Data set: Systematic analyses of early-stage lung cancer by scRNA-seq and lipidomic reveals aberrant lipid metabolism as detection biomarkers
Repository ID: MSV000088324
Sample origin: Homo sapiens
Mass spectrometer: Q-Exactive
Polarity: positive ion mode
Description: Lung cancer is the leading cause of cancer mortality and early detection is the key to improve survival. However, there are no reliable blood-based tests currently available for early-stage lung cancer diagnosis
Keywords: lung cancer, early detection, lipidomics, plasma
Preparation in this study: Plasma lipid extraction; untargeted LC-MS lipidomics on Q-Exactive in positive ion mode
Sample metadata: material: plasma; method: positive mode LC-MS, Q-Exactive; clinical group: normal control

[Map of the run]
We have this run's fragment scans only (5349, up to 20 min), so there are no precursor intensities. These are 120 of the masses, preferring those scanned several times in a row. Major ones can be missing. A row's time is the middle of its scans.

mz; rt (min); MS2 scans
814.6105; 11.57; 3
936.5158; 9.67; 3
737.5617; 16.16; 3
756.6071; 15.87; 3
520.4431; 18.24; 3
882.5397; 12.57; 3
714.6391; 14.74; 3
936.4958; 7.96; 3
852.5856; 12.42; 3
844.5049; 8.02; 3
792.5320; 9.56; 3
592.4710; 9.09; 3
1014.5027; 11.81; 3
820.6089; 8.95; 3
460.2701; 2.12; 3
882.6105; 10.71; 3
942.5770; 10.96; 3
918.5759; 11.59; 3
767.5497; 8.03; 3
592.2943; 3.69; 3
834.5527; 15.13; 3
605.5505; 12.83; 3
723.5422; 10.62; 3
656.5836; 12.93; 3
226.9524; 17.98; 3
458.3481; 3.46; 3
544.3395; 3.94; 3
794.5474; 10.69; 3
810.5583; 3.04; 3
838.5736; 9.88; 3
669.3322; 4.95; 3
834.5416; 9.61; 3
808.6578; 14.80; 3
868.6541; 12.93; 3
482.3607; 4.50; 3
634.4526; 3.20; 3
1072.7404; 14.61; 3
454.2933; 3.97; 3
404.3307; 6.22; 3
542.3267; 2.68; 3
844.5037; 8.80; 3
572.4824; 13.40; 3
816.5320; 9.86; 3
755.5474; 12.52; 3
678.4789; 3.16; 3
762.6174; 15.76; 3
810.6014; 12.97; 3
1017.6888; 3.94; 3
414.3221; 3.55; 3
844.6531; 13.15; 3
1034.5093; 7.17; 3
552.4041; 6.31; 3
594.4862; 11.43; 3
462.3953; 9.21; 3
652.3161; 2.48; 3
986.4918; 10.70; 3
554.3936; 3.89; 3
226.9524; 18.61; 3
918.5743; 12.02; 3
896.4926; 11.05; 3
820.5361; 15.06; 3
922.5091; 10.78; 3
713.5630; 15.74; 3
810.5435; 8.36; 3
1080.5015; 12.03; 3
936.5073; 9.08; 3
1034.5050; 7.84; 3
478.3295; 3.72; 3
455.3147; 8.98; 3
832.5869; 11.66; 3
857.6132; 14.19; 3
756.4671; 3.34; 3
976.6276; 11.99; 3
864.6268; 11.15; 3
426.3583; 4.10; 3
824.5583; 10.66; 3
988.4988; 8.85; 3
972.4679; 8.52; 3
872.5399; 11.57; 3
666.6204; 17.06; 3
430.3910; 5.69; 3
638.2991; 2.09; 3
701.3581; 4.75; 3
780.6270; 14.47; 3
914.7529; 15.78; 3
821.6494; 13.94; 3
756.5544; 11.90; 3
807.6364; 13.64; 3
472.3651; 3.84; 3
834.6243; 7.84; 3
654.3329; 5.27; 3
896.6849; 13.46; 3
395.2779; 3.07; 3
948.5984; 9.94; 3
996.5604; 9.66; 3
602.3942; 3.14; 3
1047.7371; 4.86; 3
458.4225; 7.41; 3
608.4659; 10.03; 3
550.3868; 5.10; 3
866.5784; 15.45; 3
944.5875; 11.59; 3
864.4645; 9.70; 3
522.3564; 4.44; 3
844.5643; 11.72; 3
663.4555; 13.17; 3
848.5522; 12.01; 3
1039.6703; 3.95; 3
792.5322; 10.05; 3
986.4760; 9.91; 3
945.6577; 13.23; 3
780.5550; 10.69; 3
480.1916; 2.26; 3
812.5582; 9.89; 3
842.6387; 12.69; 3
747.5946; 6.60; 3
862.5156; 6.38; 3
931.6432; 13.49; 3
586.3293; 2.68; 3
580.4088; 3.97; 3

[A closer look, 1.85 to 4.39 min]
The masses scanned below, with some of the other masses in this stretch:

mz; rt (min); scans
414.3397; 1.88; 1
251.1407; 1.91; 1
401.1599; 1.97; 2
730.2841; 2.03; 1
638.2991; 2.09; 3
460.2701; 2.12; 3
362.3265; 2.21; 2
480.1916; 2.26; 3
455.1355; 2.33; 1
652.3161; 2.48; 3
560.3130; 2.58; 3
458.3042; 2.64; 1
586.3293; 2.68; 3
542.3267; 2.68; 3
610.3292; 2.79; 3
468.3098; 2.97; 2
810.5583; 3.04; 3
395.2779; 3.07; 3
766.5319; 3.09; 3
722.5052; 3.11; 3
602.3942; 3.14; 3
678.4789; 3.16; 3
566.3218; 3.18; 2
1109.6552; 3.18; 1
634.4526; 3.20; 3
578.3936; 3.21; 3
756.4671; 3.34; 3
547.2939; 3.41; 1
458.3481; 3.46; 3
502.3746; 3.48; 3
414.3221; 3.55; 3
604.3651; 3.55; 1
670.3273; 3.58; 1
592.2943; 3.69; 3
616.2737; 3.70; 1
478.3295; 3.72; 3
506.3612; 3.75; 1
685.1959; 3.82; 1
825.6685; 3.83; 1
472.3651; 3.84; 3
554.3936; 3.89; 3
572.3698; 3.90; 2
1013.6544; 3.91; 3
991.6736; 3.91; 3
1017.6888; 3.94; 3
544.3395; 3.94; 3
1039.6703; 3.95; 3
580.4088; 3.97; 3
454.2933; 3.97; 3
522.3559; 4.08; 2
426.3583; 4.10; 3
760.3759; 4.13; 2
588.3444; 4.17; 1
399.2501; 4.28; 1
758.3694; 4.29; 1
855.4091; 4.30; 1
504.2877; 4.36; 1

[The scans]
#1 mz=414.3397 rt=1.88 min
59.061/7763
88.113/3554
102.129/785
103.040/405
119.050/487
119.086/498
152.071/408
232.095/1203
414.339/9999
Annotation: Low-mass fragments fit 119.086 C9H11+, 103.040 C4H7O3+, 102.129 C6H16N+, 88.113 C5H14N+, 59.061 C2H7N2+.

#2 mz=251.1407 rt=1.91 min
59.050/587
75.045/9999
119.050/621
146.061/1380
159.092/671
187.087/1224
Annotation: Best ion formula, uncertain: C13H19N2O3+.
Fragment ions: m/z 59.050 C3H7O+ loss of C10H12N2O2; m/z 75.045 C3H7O2+ loss of C10H12N2O; m/z 119.050 C8H7O+ loss of C5H12N2O2; m/z 146.061 C9H8NO+ loss of C4H11NO2; m/z 159.092 C10H11N2+ loss of C3H8O3; m/z 187.087 C11H11N2O+

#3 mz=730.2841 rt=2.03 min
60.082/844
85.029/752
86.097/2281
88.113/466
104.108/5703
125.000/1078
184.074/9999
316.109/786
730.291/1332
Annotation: Low-mass fragments fit 104.108 C5H14NO+, 86.097 C5H12N+, 85.029 C4H5O2+, 60.082 C3H10N+. Often a marker: 104.108 (choline); isomers are possible.

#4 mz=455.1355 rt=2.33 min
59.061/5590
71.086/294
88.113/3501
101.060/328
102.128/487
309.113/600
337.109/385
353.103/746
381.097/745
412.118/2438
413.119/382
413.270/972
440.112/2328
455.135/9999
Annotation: Low-mass fragments fit 102.128 C6H16N+, 88.113 C5H14N+, 71.086 C5H11+, 59.061 C2H7N2+.

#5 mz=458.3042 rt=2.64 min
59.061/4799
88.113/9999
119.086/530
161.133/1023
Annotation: Low-mass fragments fit 119.086 C9H11+, 88.113 C5H14N+, 59.061 C2H7N2+.

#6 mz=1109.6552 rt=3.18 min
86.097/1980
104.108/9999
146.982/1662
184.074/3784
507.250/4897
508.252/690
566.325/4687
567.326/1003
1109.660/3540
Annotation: Best ion formula, uncertain: C56H100N2NaO14P2+. Likely class: Glycerophospholipids.
Fragment ions: m/z 86.097 C5H12N+; m/z 104.108 C5H14NO+; m/z 1109.660 C56H100N2NaO14P2+ precursor

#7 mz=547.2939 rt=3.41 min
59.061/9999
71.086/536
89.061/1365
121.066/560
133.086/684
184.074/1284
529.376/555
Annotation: Low-mass fragments fit 89.061 C4H9O2+, 71.086 C5H11+, 59.061 C2H7N2+.

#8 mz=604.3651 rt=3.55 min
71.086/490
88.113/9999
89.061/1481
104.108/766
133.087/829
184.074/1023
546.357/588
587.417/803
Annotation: Low-mass fragments fit 104.108 C5H14NO+, 89.061 C4H9O2+, 88.113 C5H14N+. Candidate ion formulas, none certain: C37H50NO6+, score 0.14; C30H55NO9P+, score 0.11.

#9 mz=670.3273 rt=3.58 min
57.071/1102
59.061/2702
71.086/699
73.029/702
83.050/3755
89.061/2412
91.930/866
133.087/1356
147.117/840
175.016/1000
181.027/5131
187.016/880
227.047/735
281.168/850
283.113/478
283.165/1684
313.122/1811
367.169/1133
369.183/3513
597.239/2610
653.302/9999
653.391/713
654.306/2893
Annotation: Likely formula C33H50O9P2 ([M+NH4]+, ion C33H54NO9P2+). This scan alone may not settle the call.
Fragment ions: m/z 57.071 C4H9+; m/z 71.086 C5H11+; m/z 73.029 C3H5O2+; m/z 83.050 C5H7O+; m/z 147.117 C11H15+; m/z 175.016 C6H8O4P+; m/z 181.027 C5H10O5P+; m/z 187.016 C7H8O4P+; m/z 227.047 C10H12O4P+; m/z 313.122 C15H22O5P+; m/z 369.183 C19H30O5P+; m/z 597.239 C29H43O9P2+ loss of C4H11N; m/z 653.302 C33H51O9P2+ loss of NH3

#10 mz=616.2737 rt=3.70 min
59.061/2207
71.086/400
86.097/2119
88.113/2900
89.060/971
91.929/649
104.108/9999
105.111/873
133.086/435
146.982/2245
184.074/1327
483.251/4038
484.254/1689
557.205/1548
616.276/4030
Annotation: Precursor loses C3H9N to 557.205. Low-mass fragments fit 104.108 C5H14NO+, 89.060 C4H9O2+, 88.113 C5H14N+, 86.097 C5H12N+, 59.061 C2H7N2+. Often a marker: 104.108 (choline); isomers are possible.

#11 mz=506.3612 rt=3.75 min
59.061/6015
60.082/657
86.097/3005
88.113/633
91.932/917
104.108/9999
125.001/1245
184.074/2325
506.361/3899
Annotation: Likely the lipid LPC O-18:2 (C26H52NO6P, [M+H]+).
Fragment ions: m/z 60.082 C3H10N+; m/z 86.097 C5H12N+; m/z 88.113 C5H14N+; m/z 104.108 C5H14NO+; m/z 125.001 C2H6O4P+; m/z 506.361 C26H53NO6P+ precursor

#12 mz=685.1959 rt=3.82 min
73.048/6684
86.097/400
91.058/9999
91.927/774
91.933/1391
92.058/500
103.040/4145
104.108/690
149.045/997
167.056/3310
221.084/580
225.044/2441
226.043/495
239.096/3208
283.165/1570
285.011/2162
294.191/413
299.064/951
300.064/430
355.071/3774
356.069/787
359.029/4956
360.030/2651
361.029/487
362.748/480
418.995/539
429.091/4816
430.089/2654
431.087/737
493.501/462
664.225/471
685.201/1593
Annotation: Reads as siloxane background ion.

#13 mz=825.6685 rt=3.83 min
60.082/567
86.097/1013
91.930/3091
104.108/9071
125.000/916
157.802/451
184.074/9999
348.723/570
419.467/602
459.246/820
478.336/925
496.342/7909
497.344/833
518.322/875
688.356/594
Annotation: Low-mass fragments fit 104.108 C5H14NO+, 86.097 C5H12N+, 60.082 C3H10N+. Often a marker: 104.108 (choline); isomers are possible.

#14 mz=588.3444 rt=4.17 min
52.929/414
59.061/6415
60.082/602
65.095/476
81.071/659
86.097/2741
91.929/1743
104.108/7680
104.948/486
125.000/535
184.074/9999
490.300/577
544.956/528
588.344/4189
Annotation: Low-mass fragments fit 104.108 C5H14NO+, 86.097 C5H12N+, 81.071 C6H9+, 60.082 C3H10N+, 59.061 C2H7N2+. Often a marker: 104.108 (choline); isomers are possible.

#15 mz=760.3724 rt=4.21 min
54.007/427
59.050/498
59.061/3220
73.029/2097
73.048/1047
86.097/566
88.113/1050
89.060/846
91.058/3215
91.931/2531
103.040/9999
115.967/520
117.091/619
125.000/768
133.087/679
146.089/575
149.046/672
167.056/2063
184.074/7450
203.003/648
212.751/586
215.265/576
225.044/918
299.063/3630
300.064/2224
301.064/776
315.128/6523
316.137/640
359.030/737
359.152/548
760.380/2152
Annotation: Low-mass fragments fit 103.040 C4H7O3+, 89.060 C4H9O2+, 88.113 C5H14N+, 86.097 C5H12N+, 73.029 C3H5O2+, 59.061 C2H7N2+.

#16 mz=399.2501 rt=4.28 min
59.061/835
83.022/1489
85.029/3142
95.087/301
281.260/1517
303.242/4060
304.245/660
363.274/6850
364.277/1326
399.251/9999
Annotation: Precursor loses HCl to 363.274. Low-mass fragments fit 85.029 C4H5O2+, 59.061 C2H7N2+.

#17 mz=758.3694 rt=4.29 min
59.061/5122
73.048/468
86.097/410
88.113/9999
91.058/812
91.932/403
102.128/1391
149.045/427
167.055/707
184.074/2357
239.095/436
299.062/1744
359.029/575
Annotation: Low-mass fragments fit 102.128 C6H16N+, 88.113 C5H14N+, 59.061 C2H7N2+. Candidate ion formulas, none certain: C43H56N3O5S2+, score 0.09.

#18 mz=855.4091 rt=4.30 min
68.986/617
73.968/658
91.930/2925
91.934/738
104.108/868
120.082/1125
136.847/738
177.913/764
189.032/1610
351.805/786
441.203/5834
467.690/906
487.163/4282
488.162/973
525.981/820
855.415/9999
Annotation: Low-mass fragments fit 120.082 C8H10N+, 104.108 C5H14NO+. Often a marker: 120.082 (phenylalanine immonium); isomers are possible.

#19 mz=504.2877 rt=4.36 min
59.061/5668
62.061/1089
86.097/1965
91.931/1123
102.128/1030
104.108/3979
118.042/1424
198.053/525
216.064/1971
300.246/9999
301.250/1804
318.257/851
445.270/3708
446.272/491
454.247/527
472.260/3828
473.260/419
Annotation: Low-mass fragments fit 104.108 C5H14NO+, 102.128 C6H16N+, 86.097 C5H12N+, 62.061 C2H8NO+, 59.061 C2H7N2+. Often a marker: 104.108 (choline), 86.097 (leucine or isoleucine immonium); isomers are possible.

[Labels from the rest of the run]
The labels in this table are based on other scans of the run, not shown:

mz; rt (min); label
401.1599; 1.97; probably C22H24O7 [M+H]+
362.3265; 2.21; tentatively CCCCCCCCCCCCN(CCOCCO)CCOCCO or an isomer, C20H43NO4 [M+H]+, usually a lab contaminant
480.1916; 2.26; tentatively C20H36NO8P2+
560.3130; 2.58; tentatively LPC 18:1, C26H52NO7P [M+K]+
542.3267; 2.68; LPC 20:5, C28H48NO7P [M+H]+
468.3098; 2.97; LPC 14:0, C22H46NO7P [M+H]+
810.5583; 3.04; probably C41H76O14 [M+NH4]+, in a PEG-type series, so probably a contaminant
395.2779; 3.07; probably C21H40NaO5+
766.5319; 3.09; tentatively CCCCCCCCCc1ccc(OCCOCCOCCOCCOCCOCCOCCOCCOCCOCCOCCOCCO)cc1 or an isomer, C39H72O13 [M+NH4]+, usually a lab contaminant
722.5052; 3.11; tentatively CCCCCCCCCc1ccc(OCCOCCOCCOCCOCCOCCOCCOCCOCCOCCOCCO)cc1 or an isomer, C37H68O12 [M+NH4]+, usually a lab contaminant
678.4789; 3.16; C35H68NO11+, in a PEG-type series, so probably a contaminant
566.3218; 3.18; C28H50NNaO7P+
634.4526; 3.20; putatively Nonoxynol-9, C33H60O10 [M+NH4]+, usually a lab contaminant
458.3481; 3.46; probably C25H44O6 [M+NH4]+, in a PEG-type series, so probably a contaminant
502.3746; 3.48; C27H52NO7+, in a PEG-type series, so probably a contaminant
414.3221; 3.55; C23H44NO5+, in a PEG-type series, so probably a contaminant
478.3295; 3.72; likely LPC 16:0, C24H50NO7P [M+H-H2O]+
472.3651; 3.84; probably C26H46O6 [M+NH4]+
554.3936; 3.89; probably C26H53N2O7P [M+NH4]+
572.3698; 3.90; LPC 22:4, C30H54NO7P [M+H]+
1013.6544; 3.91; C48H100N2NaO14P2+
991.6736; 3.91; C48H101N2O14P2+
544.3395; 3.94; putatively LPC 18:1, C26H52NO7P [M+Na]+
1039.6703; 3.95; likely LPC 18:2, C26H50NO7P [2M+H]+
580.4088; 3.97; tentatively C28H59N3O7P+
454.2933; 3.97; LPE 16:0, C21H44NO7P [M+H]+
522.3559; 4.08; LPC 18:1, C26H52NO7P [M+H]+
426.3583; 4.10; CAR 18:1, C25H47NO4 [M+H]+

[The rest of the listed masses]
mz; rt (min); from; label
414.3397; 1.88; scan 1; unlabelled
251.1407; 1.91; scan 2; tentatively C13H19N2O3+
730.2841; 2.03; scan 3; unlabelled
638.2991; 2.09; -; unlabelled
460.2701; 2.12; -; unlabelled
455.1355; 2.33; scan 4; unlabelled
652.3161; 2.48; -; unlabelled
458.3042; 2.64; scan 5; unlabelled
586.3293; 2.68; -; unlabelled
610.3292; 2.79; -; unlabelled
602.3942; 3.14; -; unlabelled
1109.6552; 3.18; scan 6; tentatively C56H100N2NaO14P2+
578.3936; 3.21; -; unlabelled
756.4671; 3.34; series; likely an ethoxylated polymer, in a series with steps of C2H4O
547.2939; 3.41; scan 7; unlabelled
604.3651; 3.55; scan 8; unlabelled
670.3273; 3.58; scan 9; probably C33H50O9P2 [M+NH4]+
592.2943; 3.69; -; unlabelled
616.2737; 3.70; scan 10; unlabelled
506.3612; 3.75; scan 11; likely LPC O-18:2, C26H52NO6P [M+H]+
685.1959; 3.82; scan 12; probably a siloxane background ion
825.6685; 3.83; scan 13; unlabelled
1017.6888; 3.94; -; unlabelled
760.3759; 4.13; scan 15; unlabelled
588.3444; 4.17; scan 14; unlabelled
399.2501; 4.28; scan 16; unlabelled
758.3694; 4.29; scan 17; unlabelled
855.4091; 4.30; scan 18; unlabelled
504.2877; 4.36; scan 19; unlabelled